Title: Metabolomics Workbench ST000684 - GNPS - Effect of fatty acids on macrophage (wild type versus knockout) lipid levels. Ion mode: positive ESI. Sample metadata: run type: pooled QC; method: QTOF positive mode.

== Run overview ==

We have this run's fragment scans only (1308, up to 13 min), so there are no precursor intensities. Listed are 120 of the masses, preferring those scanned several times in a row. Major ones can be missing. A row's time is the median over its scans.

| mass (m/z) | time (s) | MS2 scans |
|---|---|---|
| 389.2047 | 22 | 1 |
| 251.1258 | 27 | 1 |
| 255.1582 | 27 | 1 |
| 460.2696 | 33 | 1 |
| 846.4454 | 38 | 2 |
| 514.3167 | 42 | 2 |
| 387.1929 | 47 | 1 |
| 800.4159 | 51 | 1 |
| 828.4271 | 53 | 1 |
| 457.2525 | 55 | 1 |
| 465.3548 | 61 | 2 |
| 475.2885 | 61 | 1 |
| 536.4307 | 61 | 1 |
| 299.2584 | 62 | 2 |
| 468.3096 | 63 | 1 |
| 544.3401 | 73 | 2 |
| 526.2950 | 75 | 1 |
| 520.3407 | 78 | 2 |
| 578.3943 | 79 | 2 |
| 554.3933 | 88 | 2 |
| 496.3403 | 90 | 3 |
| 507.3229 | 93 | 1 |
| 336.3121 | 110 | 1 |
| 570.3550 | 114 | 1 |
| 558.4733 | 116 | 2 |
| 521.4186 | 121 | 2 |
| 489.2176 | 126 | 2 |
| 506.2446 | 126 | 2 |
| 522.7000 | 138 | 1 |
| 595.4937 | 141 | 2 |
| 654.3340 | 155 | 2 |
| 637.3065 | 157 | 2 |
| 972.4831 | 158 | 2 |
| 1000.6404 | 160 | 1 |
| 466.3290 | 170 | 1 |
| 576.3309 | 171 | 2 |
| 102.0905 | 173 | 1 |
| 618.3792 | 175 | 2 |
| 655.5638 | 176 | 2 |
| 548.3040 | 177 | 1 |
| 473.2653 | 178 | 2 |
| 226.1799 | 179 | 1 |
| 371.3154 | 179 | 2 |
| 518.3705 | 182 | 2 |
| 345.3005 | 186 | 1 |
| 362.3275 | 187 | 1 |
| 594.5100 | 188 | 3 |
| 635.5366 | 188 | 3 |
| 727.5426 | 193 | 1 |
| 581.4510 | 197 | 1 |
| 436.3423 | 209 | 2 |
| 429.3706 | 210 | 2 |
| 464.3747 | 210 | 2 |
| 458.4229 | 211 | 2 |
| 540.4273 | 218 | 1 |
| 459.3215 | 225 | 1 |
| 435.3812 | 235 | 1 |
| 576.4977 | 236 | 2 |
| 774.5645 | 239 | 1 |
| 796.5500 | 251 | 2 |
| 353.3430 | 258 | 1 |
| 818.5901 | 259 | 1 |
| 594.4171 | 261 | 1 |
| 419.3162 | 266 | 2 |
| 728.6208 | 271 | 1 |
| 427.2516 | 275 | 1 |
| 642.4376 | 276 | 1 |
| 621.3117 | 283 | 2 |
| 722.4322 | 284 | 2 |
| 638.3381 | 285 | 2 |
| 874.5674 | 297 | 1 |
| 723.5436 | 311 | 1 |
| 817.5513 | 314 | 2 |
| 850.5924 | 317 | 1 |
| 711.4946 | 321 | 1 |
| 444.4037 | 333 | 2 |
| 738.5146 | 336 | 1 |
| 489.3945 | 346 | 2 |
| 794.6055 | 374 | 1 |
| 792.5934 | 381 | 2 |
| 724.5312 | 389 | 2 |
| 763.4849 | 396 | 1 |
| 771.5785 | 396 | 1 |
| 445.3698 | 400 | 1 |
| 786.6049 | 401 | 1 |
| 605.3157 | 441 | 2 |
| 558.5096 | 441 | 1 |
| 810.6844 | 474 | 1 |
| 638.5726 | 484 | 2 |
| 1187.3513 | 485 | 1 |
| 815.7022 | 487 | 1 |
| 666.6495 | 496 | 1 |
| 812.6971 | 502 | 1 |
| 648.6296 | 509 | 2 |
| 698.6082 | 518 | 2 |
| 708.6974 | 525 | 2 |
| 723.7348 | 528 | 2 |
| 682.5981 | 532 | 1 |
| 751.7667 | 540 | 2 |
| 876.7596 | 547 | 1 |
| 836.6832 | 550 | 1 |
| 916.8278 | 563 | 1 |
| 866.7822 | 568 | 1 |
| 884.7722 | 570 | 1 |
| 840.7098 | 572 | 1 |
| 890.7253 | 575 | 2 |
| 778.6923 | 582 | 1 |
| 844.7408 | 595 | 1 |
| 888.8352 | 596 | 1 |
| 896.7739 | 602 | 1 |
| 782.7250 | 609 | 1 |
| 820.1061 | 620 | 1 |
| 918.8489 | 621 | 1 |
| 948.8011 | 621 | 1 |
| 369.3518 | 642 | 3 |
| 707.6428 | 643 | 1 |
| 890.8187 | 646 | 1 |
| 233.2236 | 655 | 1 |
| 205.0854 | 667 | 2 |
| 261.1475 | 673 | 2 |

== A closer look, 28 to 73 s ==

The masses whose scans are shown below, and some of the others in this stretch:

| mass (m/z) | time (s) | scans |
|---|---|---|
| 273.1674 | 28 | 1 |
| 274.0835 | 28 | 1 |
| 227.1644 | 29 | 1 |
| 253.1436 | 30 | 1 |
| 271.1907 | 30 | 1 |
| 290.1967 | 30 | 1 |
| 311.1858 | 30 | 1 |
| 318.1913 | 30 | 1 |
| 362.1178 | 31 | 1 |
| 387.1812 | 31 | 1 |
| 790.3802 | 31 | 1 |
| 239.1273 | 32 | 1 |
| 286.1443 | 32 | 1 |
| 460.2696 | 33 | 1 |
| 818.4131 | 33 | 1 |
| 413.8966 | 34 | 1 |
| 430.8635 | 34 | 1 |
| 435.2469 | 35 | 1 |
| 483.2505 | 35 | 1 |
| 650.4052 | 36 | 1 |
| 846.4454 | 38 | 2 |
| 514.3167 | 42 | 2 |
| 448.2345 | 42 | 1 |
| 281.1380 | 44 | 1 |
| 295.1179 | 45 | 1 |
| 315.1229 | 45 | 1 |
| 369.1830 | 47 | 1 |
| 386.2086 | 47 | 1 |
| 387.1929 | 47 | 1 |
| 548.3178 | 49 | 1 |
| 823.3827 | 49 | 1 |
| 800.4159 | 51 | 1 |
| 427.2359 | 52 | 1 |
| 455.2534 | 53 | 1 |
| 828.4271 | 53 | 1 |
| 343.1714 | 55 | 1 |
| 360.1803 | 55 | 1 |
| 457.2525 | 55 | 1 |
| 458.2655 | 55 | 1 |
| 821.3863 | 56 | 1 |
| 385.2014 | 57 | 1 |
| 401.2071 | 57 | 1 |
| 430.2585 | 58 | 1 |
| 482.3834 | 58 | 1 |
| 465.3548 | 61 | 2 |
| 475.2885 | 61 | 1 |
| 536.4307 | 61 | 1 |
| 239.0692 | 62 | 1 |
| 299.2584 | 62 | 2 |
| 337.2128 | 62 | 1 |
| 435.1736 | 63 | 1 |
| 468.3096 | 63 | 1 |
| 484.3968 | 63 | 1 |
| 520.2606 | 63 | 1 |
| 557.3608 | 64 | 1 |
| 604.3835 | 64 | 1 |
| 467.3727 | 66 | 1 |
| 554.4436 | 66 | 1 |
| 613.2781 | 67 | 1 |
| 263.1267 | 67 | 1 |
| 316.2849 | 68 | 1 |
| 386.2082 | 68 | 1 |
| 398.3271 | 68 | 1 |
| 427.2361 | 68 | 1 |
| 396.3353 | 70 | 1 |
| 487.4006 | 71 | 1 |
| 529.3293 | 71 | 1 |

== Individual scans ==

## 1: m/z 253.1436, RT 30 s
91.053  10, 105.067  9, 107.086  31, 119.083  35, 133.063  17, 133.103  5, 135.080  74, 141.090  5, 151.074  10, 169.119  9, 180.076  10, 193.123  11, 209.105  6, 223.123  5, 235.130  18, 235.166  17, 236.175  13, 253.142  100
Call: Ion formula C14H21O4+; adduct and structure open. A better scan would help confirm this.
Annotated peaks:
- 91.053 C7H7+ loss of C7H14O4
- 107.086 C8H11+ loss of C6H10O4
- 135.080 C9H11O+ loss of C5H10O3
- 141.090 C8H13O2+ loss of C6H8O2
- 151.074 C9H11O2+ loss of C5H10O2
- 193.123 C12H17O2+ loss of C2H4O2
- 253.142 precursor

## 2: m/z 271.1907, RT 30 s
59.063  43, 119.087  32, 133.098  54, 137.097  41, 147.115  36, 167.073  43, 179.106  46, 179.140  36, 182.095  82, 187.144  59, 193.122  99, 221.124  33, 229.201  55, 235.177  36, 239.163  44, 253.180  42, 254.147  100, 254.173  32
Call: Losses from the precursor: H2O to 253.180, CH4O to 239.163. Fragments with one fitting formula: 137.097 C9H13O+.

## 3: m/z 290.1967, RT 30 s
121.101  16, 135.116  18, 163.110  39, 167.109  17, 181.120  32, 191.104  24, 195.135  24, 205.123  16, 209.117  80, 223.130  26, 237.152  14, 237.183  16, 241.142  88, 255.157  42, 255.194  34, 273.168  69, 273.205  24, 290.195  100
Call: Likely formula C14H24O5 ([M+NH4]+, ion C14H28NO5+).
Chance of each structure for C14H24O5 [M+NH4]+:
- dimethyl 2-acetyldecanedioate, COC(=O)CCCCCCCC(C(C)=O)C(=O)OC, p=16%
- dimethyl 4-oxododecanedioate, COC(=O)CCCCCCCC(=O)CCC(=O)OC, p=7%
- COC(=O)CCCCCCCCC(=O)CC(=O)OC (in silico), p=3%
- none of these, p=74%
Annotated peaks:
- 121.101 C9H13+
- 135.116 C10H15+
- 163.110 C11H15O+
- 205.123 C13H17O2+
- 209.117 C12H17O3+
- 241.142 C13H21O4+
- 273.168 C14H25O5+ loss of NH3
- 290.195 precursor

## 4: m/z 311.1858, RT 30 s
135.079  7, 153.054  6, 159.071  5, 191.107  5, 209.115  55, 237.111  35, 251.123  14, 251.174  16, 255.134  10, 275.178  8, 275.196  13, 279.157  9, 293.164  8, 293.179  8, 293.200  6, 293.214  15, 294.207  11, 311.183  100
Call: Best ion formula, uncertain: C17H27O5+.
Annotated peaks:
- 135.079 C9H11O+ loss of C8H16O4
- 153.054 C8H9O3+ loss of C9H18O2
- 191.107 C12H15O2+ loss of C5H12O3
- 209.115 C12H17O3+ loss of C5H10O2
- 237.111 C13H17O4+ loss of C4H10O
- 279.157 C16H23O4+ loss of CH4O
- 311.183 precursor

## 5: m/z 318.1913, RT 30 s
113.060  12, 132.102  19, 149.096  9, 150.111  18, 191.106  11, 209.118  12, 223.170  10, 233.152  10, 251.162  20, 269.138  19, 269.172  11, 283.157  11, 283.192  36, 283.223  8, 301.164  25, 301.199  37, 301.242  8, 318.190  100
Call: Losses from the precursor: NH3 to 301.164. Fragments with one fitting formula: 150.111 C6H16NO3+, 113.060 C6H9O2+.

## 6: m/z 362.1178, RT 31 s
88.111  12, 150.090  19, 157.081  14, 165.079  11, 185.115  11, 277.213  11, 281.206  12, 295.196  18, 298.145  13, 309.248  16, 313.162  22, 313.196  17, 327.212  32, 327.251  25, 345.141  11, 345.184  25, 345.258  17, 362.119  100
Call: Fragments with one fitting formula: 88.111 C5H14N+.

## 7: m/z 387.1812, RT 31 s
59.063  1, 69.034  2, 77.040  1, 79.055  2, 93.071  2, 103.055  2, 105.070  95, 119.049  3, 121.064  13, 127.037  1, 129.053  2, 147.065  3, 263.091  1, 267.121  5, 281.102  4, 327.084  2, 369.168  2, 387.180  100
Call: Ion formula C22H27O6+; adduct and structure open.
Annotated peaks:
- 105.070 C8H9+
- 121.064 C8H9O+
- 267.121 C14H19O5+ loss of C8H8O
- 387.180 precursor

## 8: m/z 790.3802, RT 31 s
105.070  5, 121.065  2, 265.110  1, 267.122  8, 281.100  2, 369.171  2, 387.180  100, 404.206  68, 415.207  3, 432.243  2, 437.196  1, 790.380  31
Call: Likely formula C22H26O6 ([2M+NH4]+, ion C44H56NO12+). Another ion of the same compound would help confirm this.
Annotated peaks:
- 105.070 C8H9+
- 267.122 C14H19O5+
- 387.180 C22H27O6+
- 404.206 C22H30NO6+
- 790.380 precursor

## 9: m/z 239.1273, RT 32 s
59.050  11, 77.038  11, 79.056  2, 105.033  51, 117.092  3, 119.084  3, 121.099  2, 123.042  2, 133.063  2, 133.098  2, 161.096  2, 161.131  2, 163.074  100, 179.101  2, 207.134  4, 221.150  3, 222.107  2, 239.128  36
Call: Ion formula C13H19O4+; adduct and structure open. A better scan would help confirm this.

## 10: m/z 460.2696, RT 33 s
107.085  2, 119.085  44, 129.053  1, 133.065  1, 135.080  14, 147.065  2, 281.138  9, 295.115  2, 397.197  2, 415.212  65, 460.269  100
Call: Best ion formula, uncertain: C26H38NO6+.
Annotated peaks:
- 119.085 C9H11+
- 135.080 C9H11O+
- 281.138 C15H21O5+ loss of C11H17NO
- 415.212 C24H31O6+ loss of C2H7N
- 460.269 precursor

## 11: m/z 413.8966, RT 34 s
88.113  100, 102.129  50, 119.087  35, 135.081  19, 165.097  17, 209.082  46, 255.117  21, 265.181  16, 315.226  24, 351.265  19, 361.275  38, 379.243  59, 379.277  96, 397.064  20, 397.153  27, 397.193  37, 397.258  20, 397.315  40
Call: Fragments with one fitting formula: 135.081 C9H11O+, 88.113 C5H14N+.

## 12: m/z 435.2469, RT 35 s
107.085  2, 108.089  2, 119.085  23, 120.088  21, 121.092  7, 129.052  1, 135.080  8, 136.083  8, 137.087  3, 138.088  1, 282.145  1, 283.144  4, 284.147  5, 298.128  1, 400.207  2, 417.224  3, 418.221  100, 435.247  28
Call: Fragments with one fitting formula: 119.085 C9H11+. Candidate ion formulas, none certain: C21H36N2NaO6+, score 0.39.

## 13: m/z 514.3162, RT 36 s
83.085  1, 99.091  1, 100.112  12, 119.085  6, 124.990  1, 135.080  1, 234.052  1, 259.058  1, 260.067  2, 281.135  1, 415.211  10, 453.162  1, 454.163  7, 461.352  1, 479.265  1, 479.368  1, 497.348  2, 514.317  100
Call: Fragments with one fitting formula: 119.085 C9H11+, 100.112 C6H14N+, 99.091 C5H11N2+, 83.085 C6H11+.

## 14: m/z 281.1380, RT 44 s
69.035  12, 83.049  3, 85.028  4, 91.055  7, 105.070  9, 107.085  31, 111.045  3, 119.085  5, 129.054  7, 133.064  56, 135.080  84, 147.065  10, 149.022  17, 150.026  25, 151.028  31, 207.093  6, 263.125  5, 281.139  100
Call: Likely formula C15H20O5 ([M+H]+, ion C15H21O5+).
Annotated peaks:
- 85.028 C4H5O2+ loss of C11H16O3
- 91.055 C7H7+ loss of C8H14O5
- 105.070 C8H9+ loss of C7H12O5
- 107.085 C8H11+ loss of C7H10O5
- 119.085 C9H11+ loss of C6H10O5
- 129.054 C6H9O3+ loss of C9H12O2
- 133.064 C9H9O+ loss of C6H12O4
- 135.080 C9H11O+ loss of C6H10O4
- 147.065 C6H11O4+ loss of C9H10O
- 149.022 C8H5O3+ loss of C7H16O2
- 263.125 C15H19O4+ loss of H2O
- 281.139 precursor

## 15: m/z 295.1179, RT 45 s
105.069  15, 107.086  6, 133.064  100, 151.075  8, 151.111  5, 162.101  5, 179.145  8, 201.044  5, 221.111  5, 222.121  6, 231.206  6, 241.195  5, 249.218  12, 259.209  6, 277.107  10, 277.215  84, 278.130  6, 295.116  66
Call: Losses from the precursor: C6H10O5 to 133.064. Fragments with one fitting formula: 107.086 C8H11+, 105.069 C8H9+.

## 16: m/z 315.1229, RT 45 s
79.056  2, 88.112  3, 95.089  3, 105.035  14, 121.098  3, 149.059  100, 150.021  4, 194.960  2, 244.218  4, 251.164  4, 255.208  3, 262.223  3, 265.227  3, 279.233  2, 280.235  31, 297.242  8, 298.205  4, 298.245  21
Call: Likely formula C18H18O5 ([M+H]+, ion C18H19O5+). A better scan would help confirm this.
Chance of each structure for C18H18O5 [M+H]+:
- Diethylene glycol dibenzoate, O=C(OCCOCCOC(=O)c1ccccc1)c1ccccc1, p=31%
- none of these, p=69%
Annotated peaks:
- 149.059 C9H9O2+ loss of C9H10O3

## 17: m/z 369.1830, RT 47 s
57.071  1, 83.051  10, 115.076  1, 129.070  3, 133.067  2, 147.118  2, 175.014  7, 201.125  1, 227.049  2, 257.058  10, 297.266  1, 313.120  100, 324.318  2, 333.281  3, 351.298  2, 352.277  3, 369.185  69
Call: Losses from the precursor: C4H8 to 313.120. Candidate ion formulas, none certain: C19H30O5P+, score 0.49.

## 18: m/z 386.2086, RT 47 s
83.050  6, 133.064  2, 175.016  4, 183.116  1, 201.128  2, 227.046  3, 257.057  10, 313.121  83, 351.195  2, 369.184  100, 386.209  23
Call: Best ion formula, uncertain: C19H33NO5P+.
Annotated peaks:
- 175.016 C6H8O4P+
- 257.057 C11H14O5P+ loss of C8H19N
- 369.184 C19H30O5P+ loss of NH3
- 386.209 precursor

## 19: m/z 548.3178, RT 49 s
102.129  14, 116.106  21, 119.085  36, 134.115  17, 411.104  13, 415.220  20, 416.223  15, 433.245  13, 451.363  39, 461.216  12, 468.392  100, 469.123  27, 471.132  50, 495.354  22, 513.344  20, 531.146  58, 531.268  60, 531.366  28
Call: Fragments with one fitting formula: 119.085 C9H11+.

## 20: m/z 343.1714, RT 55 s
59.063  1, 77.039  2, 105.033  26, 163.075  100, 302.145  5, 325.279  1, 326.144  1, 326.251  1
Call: Candidate ion formulas, none certain: C12H27N2O9+, score 0.68. Assuming C12H27N2O9+: fragment formulas: 302.145 C10H24NO9+, 163.075 C10H11O2+, 105.033 C7H5O+.

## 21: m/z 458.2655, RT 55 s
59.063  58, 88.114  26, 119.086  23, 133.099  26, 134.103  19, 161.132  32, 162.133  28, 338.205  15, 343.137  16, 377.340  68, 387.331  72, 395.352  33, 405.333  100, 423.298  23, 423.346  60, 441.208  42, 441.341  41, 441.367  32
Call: Fragments with one fitting formula: 161.132 C12H17+, 119.086 C9H11+.

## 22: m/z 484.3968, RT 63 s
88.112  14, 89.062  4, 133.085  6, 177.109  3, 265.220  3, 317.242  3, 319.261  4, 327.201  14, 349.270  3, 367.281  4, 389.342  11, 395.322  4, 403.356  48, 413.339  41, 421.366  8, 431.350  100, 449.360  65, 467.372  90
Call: Losses from the precursor: H2O + NH3 to 449.360. Fragments with one fitting formula: 88.112 C5H14N+.

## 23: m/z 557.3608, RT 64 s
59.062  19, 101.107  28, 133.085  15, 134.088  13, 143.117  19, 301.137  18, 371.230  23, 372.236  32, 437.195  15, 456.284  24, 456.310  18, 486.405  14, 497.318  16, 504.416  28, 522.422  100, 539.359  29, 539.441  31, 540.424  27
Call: Fragments with one fitting formula: 101.107 C5H13N2+.

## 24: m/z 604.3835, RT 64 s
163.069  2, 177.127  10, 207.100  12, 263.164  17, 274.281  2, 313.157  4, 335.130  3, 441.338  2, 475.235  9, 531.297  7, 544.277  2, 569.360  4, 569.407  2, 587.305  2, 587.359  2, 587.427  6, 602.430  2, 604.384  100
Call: Tentatively Cc1cc(CCC(=O)OCCOCCOCCOC(=O)CCc2cc(C)c(O)c(C(C)(C)C)c2)cc(C(C)(C)C)c1O (C34H50O8, [M+NH4]+).
Chance of each structure for C34H50O8 [M+NH4]+:
- Cc1cc(CCC(=O)OCCOCCOCCOC(=O)CCc2cc(C)c(O)c(C(C)(C)C)c2)cc(C(C)(C)C)c1O, p=67%
- none of these, p=33%
Annotated peaks:
- 177.127 C12H17O+
- 207.100 C12H15O3+
- 263.164 C16H23O3+
- 313.157 C23H21O+
- 531.297 C30H43O8+ loss of C4H11N
- 587.359 C34H51O8+ loss of NH3
- 604.384 precursor

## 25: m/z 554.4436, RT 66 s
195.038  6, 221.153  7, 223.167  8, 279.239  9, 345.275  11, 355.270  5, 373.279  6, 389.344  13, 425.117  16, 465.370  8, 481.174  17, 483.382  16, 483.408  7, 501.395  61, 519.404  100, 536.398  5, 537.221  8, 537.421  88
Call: Likely formula C32H56O6 ([M+NH4]+, ion C32H60NO6+).
Chance of each structure for C32H56O6 [M+NH4]+:
- CCOC(=O)CCC1(C)C(C(C)(O)CO)CCC2(C)C1CCC1C(C3(C)CCC(C(C)(C)O)O3)CCC12C, p=11%
- C=CC=CC(C)C(O)C(C)C1CCC(C)CC(C)C(O)C(C)C=CC(O)CC(O)C(C)CCCCC(=O)O1, p=4%
- none of these, p=85%
Annotated peaks:
- 221.153 C14H21O2+
- 465.370 C32H49O2+
- 483.382 C32H51O3+
- 501.395 C32H53O4+ loss of 2 H2O + NH3
- 519.404 C32H55O5+ loss of H2O + NH3

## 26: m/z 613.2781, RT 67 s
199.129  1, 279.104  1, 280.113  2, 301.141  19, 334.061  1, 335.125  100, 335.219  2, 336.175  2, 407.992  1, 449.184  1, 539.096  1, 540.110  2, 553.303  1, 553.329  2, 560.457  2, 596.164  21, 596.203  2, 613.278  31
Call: Candidate ion formulas, none certain: C35H42NaO8+, score 0.09.

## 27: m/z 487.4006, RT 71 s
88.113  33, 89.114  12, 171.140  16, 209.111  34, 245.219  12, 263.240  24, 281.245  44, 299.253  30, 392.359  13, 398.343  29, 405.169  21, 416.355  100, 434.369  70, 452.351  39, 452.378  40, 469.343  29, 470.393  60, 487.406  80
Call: Not annotated.

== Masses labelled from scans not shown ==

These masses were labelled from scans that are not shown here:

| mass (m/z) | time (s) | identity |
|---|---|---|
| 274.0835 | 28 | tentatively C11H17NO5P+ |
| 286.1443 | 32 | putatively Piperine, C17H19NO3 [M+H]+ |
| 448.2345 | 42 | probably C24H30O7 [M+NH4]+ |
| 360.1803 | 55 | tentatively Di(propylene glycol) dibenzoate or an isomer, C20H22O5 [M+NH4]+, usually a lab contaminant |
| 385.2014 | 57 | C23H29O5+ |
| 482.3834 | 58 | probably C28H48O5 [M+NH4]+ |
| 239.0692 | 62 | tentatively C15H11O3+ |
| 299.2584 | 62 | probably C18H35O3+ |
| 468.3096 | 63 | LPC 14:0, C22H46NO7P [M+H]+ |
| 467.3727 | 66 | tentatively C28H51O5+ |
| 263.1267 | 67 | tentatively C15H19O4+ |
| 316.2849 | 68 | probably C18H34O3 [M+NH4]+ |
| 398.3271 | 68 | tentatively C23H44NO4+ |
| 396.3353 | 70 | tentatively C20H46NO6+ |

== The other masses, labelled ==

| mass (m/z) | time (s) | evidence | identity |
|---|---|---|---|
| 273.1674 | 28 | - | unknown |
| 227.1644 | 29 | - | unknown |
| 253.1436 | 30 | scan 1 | probably C14H21O4+ |
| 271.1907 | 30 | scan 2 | unknown |
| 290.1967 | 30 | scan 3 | probably C14H24O5 [M+NH4]+ |
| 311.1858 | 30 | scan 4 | tentatively C17H27O5+ |
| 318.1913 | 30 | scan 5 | unknown |
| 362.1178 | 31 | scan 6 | unknown |
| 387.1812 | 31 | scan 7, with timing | probably [M+H]+ of the molecule that gives 790.3802 (C22H26O6) |
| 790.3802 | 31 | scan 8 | probably C22H26O6 [2M+NH4]+ |
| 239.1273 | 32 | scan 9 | probably C13H19O4+ |
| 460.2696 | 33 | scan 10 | tentatively C26H38NO6+ |
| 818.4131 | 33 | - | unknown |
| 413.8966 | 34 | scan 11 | unknown |
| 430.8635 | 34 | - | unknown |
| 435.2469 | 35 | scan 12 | unknown |
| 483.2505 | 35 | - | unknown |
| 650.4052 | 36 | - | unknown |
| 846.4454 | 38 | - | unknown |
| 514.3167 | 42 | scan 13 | unknown |
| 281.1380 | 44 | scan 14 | probably C15H20O5 [M+H]+ |
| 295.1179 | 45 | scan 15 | unknown |
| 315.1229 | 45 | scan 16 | probably C18H18O5 [M+H]+ |
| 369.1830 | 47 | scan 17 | unknown |
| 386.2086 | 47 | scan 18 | tentatively C19H33NO5P+ |
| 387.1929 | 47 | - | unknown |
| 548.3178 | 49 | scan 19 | unknown |
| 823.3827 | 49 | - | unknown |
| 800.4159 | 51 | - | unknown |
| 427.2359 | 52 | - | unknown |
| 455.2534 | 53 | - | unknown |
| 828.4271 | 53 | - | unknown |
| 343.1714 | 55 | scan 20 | unknown |
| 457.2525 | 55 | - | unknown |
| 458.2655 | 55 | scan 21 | unknown |
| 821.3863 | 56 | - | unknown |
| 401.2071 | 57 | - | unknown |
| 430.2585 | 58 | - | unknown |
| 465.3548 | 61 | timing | probably [M+H]+ of the molecule that gives 482.3834 (C28H48O5) |
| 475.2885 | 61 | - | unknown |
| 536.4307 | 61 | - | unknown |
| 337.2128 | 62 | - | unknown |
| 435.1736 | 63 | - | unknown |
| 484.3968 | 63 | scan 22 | unknown |
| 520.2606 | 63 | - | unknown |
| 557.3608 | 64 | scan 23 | unknown |
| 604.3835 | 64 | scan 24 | tentatively Cc1cc(CCC(=O)OCCOCCOCCOC(=O)CCc2cc(C)c(O)c(C(C)(C)C)c2)cc(C(C)(C)C)c1O, C34H50O8 [M+NH4]+, usually a lab contaminant |
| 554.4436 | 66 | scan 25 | probably C32H56O6 [M+NH4]+ |
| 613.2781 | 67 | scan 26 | unknown |
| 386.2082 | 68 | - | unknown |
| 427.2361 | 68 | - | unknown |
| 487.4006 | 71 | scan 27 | unknown |
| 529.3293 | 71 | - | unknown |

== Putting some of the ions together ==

- At 31 s, 2 masses probably come from one molecule, C22H26O6: 790.3802 [2M+NH4]+ and 387.1812 [M+H]+.
- At 58 s, 2 masses probably come from one molecule, C28H48O5: 482.3834 [M+NH4]+ and 465.3548 [M+H]+.